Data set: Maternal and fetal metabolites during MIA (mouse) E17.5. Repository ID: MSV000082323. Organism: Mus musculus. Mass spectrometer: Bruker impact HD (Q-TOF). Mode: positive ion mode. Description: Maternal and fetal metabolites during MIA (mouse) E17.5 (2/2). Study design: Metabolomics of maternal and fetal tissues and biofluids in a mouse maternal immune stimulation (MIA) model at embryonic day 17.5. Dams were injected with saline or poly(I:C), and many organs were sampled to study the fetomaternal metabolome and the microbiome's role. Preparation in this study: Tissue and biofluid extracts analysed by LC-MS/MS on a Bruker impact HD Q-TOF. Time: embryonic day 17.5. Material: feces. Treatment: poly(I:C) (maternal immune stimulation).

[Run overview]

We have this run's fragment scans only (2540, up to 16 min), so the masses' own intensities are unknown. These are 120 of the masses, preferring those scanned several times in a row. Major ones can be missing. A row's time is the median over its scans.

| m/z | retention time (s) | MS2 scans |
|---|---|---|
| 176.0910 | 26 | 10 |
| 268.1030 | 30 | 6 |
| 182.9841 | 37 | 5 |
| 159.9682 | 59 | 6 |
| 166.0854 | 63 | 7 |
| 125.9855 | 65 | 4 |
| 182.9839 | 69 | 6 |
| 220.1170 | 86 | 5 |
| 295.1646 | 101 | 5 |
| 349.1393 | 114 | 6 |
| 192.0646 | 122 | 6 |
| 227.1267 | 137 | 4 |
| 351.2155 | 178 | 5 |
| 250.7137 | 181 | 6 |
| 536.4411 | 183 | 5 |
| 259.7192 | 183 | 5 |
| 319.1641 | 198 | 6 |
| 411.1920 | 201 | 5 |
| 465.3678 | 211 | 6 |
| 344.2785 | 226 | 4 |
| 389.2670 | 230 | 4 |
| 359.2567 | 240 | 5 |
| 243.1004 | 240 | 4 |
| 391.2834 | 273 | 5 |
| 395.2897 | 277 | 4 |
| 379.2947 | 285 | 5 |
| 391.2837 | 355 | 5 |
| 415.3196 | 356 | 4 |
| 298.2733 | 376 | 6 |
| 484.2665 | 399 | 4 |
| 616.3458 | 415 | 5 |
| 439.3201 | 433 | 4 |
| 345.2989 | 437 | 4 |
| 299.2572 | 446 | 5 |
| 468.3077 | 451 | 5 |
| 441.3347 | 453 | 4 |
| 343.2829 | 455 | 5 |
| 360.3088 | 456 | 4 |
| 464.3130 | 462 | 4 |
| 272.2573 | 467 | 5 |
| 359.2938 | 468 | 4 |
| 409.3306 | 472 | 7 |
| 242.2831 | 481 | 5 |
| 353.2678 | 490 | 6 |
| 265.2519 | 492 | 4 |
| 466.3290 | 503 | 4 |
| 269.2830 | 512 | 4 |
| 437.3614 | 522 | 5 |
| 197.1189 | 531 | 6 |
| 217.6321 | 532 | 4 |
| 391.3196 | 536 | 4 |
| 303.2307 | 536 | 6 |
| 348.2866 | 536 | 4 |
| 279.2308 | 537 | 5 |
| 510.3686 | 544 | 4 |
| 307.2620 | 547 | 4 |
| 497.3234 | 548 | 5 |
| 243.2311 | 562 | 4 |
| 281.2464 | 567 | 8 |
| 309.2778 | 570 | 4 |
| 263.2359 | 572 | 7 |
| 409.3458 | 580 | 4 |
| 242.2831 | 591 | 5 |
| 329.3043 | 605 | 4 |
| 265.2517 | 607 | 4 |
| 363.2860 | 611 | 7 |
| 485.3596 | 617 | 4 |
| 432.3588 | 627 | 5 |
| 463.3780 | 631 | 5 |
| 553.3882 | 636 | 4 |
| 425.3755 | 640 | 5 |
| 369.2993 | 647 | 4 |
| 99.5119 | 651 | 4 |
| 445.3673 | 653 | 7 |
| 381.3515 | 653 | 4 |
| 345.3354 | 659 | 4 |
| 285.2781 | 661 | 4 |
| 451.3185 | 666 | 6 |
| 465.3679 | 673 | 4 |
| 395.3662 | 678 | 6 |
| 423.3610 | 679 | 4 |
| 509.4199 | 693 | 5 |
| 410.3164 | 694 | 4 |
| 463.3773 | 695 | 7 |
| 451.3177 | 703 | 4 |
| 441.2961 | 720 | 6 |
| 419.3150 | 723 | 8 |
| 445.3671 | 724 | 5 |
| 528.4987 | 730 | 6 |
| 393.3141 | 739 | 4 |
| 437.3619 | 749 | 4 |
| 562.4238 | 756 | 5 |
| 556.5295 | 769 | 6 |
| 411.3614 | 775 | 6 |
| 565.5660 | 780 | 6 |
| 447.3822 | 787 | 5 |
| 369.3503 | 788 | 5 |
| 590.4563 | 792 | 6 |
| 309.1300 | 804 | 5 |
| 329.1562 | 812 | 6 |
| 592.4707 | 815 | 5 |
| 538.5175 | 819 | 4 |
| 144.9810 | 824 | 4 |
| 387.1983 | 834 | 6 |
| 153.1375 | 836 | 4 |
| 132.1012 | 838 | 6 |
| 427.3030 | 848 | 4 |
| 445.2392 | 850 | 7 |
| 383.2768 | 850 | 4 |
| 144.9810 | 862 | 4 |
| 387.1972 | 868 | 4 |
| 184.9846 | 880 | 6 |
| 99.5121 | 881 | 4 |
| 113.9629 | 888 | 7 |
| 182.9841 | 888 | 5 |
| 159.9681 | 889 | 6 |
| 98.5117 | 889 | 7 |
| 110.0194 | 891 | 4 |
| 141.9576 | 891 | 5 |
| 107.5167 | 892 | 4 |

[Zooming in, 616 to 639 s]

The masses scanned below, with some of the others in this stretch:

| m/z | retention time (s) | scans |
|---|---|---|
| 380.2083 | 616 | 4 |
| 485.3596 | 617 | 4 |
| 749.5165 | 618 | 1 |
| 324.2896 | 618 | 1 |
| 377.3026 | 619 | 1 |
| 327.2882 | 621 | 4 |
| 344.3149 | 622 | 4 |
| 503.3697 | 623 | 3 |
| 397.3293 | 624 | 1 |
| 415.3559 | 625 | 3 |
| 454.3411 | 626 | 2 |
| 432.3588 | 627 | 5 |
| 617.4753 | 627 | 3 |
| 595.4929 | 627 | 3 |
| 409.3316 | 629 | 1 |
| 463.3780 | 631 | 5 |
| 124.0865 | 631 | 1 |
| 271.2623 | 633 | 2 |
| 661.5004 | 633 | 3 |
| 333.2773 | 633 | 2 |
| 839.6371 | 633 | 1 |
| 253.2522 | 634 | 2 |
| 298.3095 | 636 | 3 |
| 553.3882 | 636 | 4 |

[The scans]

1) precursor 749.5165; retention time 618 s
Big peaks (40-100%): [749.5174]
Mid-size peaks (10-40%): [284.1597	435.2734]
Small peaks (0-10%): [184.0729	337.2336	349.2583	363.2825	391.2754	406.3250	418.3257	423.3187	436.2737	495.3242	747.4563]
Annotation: No confident formula. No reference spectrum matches.

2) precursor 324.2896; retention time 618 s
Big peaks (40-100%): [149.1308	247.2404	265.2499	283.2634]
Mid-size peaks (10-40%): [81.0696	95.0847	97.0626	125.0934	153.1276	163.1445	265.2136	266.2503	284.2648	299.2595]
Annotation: Ion formula probably C20H38NO2+.
Peak assignments:
  81.0696 C6H9+
  95.0847 C7H11+
  149.1308 C11H17+ loss of C9H21NO2
  153.1276 C10H17O+ loss of C10H21NO
  247.2404 C18H31+ loss of C2H7NO2
  265.2136 C17H29O2+ loss of C3H9N
  265.2499 C18H33O+ loss of C2H5NO
  283.2634 C18H35O2+ loss of C2H3N

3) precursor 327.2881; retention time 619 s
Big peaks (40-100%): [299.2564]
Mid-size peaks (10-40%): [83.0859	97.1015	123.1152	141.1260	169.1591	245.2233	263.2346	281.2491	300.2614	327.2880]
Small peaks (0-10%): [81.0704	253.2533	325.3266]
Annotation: C20H39O3+; most likely C20H38O3 as [M+H]+. No structure assigned.
Peak assignments:
  81.0704 C6H9+
  83.0859 C6H11+
  97.1015 C7H13+
  123.1152 C9H15+
  141.1260 C9H17O+ loss of C11H22O2
  245.2233 C18H29+
  263.2346 C18H31O+
  299.2564 C18H35O3+ loss of C2H4
  327.2880 precursor
Structure candidates for C20H38O3 [M+H]+, most likely first:
  ethyl 10-oxooctadecanoate, CCCCCCCCC(=O)CCCCCCCCC(=O)OCC (0.25)
  none of these (0.75)

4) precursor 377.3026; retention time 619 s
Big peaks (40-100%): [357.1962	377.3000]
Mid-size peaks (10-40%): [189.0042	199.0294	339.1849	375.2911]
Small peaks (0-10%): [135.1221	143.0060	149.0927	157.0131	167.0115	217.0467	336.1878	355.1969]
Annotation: Ion formula probably C24H41O3+. This scan alone may not settle the call. Some main peaks are unassigned, so the spectrum may be mixed.

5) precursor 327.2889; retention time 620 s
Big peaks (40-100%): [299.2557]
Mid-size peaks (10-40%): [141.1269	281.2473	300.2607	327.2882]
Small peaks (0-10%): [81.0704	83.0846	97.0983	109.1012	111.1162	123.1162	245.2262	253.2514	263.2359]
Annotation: C20H39O3+; most likely C20H38O3 as [M+H]+. No structure assigned.
Peak assignments:
  81.0704 C6H9+
  83.0846 C6H11+
  109.1012 C8H13+
  111.1162 C8H15+
  123.1162 C9H15+
  141.1269 C9H17O+ loss of C11H22O2
  245.2262 C18H29+
  253.2514 C17H33O+ loss of C3H6O2
  263.2359 C18H31O+
  281.2473 C18H33O2+ loss of C2H6O
  299.2557 C18H35O3+ loss of C2H4
  327.2882 precursor
Structure candidates for C20H38O3 [M+H]+, most likely first:
  ethyl 10-oxooctadecanoate, CCCCCCCCC(=O)CCCCCCCCC(=O)OCC (0.25)
  none of these (0.75)

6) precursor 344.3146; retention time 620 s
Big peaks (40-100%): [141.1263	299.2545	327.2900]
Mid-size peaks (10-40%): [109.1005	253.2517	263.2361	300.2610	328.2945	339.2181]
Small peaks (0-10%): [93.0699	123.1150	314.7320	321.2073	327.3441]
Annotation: Comes out with scan 3, and together they fit one molecule, C20H38O3, as [M+H]+ there and [M+NH4]+ here. So this ion is probably C20H42NO3+.
Peak assignments:
  93.0699 C7H9+
  109.1005 C8H13+
  141.1263 C9H17O+
  253.2517 C17H33O+ loss of C3H9NO2
  263.2361 C18H31O+
  299.2545 C18H35O3+ loss of C2H7N
Structure candidates for C20H38O3 [M+NH4]+, most likely first:
  ethyl 10-oxooctadecanoate, CCCCCCCCC(=O)CCCCCCCCC(=O)OCC (0.15)
  none of these (0.85)

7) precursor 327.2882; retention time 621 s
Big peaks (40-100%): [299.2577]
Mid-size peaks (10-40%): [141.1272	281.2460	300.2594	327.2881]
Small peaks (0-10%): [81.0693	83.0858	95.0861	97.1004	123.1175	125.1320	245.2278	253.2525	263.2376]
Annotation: C20H39O3+; most likely C20H38O3 as [M+H]+. No structure assigned.
Peak assignments:
  81.0693 C6H9+
  83.0858 C6H11+
  97.1004 C7H13+
  125.1320 C9H17+
  141.1272 C9H17O+ loss of C11H22O2
  253.2525 C17H33O+ loss of C3H6O2
  281.2460 C18H33O2+ loss of C2H6O
  299.2577 C18H35O3+ loss of C2H4
  327.2881 precursor
Structure candidates for C20H38O3 [M+H]+, most likely first:
  ethyl 10-oxooctadecanoate, CCCCCCCCC(=O)CCCCCCCCC(=O)OCC (0.25)
  none of these (0.75)

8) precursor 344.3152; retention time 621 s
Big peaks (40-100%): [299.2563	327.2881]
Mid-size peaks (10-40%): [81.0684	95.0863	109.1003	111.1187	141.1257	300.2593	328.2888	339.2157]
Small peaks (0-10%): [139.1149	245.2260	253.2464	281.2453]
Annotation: Elutes with scan 3, and the two masses fit one molecule, C20H38O3, as [M+H]+ there and [M+NH4]+ here. That would make the ion C20H42NO3+.
Peak assignments:
  81.0684 C6H9+
  109.1003 C8H13+
  141.1257 C9H17O+
  245.2260 C18H29+
  281.2453 C18H33O2+
  299.2563 C18H35O3+ loss of C2H7N
  327.2881 C20H39O3+ loss of NH3
Structure candidates for C20H38O3 [M+NH4]+, most likely first:
  ethyl 10-oxooctadecanoate, CCCCCCCCC(=O)CCCCCCCCC(=O)OCC (0.15)
  none of these (0.85)

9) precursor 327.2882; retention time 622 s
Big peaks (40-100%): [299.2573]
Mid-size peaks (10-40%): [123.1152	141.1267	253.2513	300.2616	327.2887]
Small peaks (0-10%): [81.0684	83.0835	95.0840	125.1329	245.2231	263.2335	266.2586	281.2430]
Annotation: Ion formula probably C20H39O3+. This scan alone may not settle the call.
Peak assignments:
  81.0684 C6H9+
  95.0840 C7H11+
  123.1152 C9H15+
  141.1267 C9H17O+ loss of C11H22O2
  253.2513 C17H33O+ loss of C3H6O2
  299.2573 C18H35O3+ loss of C2H4
  327.2887 precursor

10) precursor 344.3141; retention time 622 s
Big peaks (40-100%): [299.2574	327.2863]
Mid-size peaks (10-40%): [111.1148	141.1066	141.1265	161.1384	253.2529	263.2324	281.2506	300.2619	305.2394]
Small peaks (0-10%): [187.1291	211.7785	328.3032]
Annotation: Appears at about the same time as scan 3, and the two masses fit one molecule, C20H38O3, as [M+H]+ there and [M+NH4]+ here. So this ion is probably C20H42NO3+.
Peak assignments:
  141.1265 C9H17O+
  299.2574 C18H35O3+ loss of C2H7N
  327.2863 C20H39O3+ loss of NH3

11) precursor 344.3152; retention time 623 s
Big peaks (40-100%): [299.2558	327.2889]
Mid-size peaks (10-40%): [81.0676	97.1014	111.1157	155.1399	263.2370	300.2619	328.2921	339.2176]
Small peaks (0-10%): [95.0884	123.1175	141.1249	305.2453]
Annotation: Elutes with scan 3, and the two masses fit one molecule, C20H38O3, as [M+H]+ there and [M+NH4]+ here. That would make the ion C20H42NO3+.
Peak assignments:
  97.1014 C7H13+
  111.1157 C8H15+
  263.2370 C18H31O+
  299.2558 C18H35O3+ loss of C2H7N
  327.2889 C20H39O3+ loss of NH3

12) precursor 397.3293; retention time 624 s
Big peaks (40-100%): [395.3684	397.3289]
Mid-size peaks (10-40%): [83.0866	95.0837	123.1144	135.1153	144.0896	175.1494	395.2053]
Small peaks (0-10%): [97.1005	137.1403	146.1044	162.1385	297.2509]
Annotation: Ion formula probably C24H45O4+.

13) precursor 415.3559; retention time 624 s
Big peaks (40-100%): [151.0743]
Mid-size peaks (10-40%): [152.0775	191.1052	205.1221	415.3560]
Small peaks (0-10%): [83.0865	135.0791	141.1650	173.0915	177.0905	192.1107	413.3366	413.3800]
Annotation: Ion formula probably C28H47O2+. Class: Prenol lipids.
Peak assignments:
  151.0743 C9H11O2+
  177.0905 C11H13O2+
  191.1052 C12H15O2+
  205.1221 C13H17O2+
  415.3560 precursor
Structure candidates for C28H46O2 [M+H]+, most likely first:
  CC(C)=CCCC(C)CCCC(C)CCCC1(C)CCc2cc(O)c(C)c(C)c2O1 (0.28)
  CC(C)=CCCC(C)CCCC(C)CCCC1(C)CCc2c(C)c(O)cc(C)c2O1 (0.13)
  none of these (0.59)

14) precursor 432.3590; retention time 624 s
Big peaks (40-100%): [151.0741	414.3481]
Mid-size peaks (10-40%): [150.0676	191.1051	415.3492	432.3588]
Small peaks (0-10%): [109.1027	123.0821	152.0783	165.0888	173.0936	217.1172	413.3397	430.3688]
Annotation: Neutral losses: H2O to 414.3481. Candidate ion formulas, none certain: C24H51NO3P+ 0.22; C26H46N3O2+ 0.11. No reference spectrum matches.

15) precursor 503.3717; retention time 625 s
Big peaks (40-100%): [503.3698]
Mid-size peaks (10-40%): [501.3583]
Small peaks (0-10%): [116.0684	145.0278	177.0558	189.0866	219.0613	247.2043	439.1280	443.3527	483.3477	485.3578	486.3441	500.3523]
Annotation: Ion formula probably C31H51O5+.

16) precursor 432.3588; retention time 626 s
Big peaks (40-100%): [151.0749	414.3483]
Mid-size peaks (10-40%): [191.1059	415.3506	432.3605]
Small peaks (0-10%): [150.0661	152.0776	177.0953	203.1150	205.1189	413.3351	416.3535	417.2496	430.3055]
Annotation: Neutral losses: H2O to 414.3483. Candidate ion formulas, none certain: C26H46N3O2+ 0.55. If right, neutral C26H45N3O2, [M+H]+. If C26H46N3O2+: assigned product ions: 414.3483 C26H44N3O+, 191.1059 C12H15O2+, 151.0749 C9H11O2+, 150.0661 C7H8N3O+. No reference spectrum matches.

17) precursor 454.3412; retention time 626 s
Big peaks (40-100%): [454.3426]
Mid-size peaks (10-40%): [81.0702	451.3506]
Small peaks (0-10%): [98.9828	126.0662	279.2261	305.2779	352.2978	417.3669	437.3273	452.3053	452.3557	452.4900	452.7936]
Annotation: By mass alone: 81.0702 C6H9+. No confident formula. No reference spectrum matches.

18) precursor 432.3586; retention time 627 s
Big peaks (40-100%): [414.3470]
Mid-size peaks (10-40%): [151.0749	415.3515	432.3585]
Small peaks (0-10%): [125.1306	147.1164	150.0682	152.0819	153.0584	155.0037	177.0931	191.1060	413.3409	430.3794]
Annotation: Neutral losses: H2O to 414.3470. Candidate ion formulas, none certain: C24H51NO3P+ 0.25; C26H46N3O2+ 0.23. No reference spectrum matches.

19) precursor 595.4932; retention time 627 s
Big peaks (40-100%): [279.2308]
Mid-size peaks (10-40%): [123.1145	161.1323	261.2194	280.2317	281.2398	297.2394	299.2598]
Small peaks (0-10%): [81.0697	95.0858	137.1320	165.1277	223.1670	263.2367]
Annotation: C36H67O6+; most likely C36H66O6 as [M+H]+. No structure assigned.
Peak assignments:
  81.0697 C6H9+
  95.0858 C7H11+
  137.1320 C10H17+
  161.1323 C12H17+
  223.1670 C14H23O2+
  261.2194 C18H29O+
  263.2367 C18H31O+
  279.2308 C18H31O2+
  297.2394 C18H33O3+
Structure candidates for C36H66O6 [M+H]+, most likely first:
  CCCCCCC(O)CC1OC1CCCCCCCC(=O)OC(CC=CCCCCCCCC(=O)O)CCCCCC (0.07)
  none of these (0.93)

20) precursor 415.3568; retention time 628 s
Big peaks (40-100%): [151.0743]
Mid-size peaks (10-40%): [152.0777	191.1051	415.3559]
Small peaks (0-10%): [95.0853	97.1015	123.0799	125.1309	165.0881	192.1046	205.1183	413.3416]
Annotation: Ion formula probably C28H47O2+. Class: Prenol lipids.
Peak assignments:
  151.0743 C9H11O2+
  191.1051 C12H15O2+
  415.3559 precursor
Structure candidates for C28H46O2 [M+H]+, most likely first:
  CC(C)=CCCC(C)CCCC(C)CCCC1(C)CCc2cc(O)c(C)c(C)c2O1 (0.28)
  CC(C)=CCCC(C)CCCC(C)CCCC1(C)CCc2c(C)c(O)cc(C)c2O1 (0.13)
  none of these (0.59)

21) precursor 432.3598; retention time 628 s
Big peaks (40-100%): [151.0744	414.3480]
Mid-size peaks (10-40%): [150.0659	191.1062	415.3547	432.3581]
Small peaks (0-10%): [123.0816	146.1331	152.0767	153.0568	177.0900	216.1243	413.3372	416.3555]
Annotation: Neutral losses: H2O to 414.3480. Candidate ion formulas, none certain: C26H46N3O2+ 0.10. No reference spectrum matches.

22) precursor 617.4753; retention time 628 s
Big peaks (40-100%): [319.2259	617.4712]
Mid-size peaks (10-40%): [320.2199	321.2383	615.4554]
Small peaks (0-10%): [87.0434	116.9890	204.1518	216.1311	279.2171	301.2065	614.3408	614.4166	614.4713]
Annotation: Comes out with scan 19, and the two masses fit one molecule, C36H66O6, as [M+H]+ there and [M+Na]+ here. That would make the ion C36H66NaO6+.
Peak assignments:
  87.0434 C4H7O2+
  319.2259 C20H31O3+
  321.2383 C18H34NaO3+
  617.4712 precursor

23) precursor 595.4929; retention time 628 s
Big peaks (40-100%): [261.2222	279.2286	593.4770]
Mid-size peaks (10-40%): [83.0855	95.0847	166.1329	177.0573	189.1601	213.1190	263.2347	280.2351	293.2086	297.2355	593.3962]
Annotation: The ion is C36H67O6+.

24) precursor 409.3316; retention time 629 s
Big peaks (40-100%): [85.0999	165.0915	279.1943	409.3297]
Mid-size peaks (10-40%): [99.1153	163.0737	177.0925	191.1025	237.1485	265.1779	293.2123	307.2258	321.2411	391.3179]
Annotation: By mass alone: 99.1153 C7H15+, 85.0999 C6H13+. No confident formula. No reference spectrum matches.

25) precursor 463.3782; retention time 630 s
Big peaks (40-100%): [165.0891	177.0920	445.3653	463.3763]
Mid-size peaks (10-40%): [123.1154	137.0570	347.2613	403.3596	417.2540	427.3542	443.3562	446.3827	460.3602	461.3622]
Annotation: Ion formula probably C29H51O4+.

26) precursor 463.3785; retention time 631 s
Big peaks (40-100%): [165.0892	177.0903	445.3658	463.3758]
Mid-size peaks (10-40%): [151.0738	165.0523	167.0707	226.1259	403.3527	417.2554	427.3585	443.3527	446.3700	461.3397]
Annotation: The ion is C29H51O4+.
Peak assignments:
  151.0738 C9H11O2+
  165.0892 C10H13O2+
  177.0903 C11H13O2+
  403.3527 C27H47O2+ loss of C2H4O2
  445.3658 C29H49O3+ loss of H2O
  463.3758 precursor
Structure candidates for C29H50O4 [M+H]+, most likely first:
  Alpha-Tocospiro A, CC(=O)C1(O)C(C)=C(C)C(=O)C12CCC(C)(CCCC(C)CCCC(C)CCCC(C)C)O2 (0.20)
  CC(=O)C12OC(C)(CCCC(C)CCCC(C)CCCC(C)C)CCC1(O)C(=O)C(C)=C2C (0.08)
  CC1=C(C)C2(OO)OC(C)(CCCC(C)CCCC(C)CCCC(C)C)CCC2=C(C)C1=O (0.05)
  none of these (0.67)

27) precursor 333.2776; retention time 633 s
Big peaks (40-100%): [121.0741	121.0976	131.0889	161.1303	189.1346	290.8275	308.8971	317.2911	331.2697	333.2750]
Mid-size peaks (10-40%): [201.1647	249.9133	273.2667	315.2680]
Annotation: Ion formula probably C22H37O2+. Some main peaks are unassigned, so the spectrum may be mixed.

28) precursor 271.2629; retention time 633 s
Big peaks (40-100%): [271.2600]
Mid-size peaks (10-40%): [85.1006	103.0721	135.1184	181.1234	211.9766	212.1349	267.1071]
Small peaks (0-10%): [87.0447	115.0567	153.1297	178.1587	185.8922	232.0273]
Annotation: Ion formula probably C17H35O2+. This scan alone may not settle the call.

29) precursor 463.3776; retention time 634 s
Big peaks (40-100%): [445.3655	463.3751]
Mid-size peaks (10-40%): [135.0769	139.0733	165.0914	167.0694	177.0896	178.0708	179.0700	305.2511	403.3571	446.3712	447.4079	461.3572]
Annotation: C29H51O4+; most likely C29H50O4 as [M+H]+. No structure assigned.

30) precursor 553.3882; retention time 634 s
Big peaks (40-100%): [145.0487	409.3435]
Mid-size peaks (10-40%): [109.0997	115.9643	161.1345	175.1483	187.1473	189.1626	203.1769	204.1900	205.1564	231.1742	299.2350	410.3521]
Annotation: No confident formula. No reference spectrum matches.

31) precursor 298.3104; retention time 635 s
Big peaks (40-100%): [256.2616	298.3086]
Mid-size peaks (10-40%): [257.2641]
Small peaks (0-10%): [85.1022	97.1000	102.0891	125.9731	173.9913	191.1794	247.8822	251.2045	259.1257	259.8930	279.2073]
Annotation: C19H40NO+; most likely C19H39NO as [M+H]+. No structure assigned. This scan alone may not settle the call.
Peak assignments:
  97.1000 C7H13+
  256.2616 C16H34NO+ loss of C3H6
  298.3086 precursor

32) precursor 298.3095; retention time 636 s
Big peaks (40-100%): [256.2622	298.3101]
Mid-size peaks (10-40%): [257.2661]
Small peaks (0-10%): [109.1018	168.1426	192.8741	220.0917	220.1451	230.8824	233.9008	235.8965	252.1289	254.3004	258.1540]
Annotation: C19H40NO+; most likely C19H39NO as [M+H]+. No structure assigned.
Peak assignments:
  256.2622 C16H34NO+ loss of C3H6
  298.3101 precursor

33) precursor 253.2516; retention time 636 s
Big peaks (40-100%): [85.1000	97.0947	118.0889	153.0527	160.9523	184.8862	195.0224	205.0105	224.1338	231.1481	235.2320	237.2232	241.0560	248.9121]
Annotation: Ion formula probably C17H33O+. This scan alone may not settle the call. Some main peaks are unassigned, so the spectrum may be mixed.

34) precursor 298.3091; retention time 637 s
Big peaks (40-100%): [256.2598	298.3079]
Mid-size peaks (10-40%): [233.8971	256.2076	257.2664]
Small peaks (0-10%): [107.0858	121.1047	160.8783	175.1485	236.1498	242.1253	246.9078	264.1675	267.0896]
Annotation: The ion is C19H40NO+. Some main peaks are unassigned, so the spectrum may be mixed.

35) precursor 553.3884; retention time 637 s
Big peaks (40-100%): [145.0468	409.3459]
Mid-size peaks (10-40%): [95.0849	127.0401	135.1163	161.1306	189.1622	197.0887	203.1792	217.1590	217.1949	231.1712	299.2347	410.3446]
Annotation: By mass alone: 135.1163 C10H15+, 95.0849 C7H11+. No confident formula. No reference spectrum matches.

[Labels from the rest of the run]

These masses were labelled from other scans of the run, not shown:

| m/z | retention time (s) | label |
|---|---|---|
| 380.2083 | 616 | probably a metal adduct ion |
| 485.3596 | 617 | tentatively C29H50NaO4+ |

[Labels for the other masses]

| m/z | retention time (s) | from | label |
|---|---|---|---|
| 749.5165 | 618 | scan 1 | no label |
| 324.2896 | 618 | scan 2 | tentatively C20H38NO2+ |
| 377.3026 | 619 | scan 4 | tentatively C24H41O3+ (the spectrum may be mixed) |
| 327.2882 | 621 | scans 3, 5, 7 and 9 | probably C20H38O3 [M+H]+ |
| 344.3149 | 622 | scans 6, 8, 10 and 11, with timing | probably [M+NH4]+ of the molecule that gives 327.2882 (C20H38O3) |
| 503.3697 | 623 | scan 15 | tentatively C31H51O5+ |
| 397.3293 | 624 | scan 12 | tentatively C24H45O4+ |
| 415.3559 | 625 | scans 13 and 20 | tentatively C28H47O2+ |
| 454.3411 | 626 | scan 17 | no label |
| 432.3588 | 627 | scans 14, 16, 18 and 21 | no label |
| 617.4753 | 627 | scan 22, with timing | probably [M+Na]+ of the molecule that gives 595.4929 (C36H66O6) |
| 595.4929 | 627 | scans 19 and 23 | probably C36H66O6 [M+H]+ |
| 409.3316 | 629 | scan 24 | no label |
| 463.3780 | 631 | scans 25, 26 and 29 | probably C29H50O4 [M+H]+ |
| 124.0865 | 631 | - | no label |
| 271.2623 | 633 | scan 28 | tentatively C17H35O2+ |
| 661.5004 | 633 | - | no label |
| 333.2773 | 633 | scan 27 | tentatively C22H37O2+ (the spectrum may be mixed) |
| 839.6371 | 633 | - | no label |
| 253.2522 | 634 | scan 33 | tentatively C17H33O+ (the spectrum may be mixed) |
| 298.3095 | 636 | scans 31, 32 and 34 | probably C19H39NO [M+H]+ |
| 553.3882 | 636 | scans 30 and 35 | no label |

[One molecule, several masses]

- At 621 s, 2 masses probably come from one molecule, C20H38O3: 327.2882 [M+H]+ and 344.3149 [M+NH4]+.
- At 627 s, 2 masses probably come from one molecule, C36H66O6: 595.4929 [M+H]+ and 617.4753 [M+Na]+.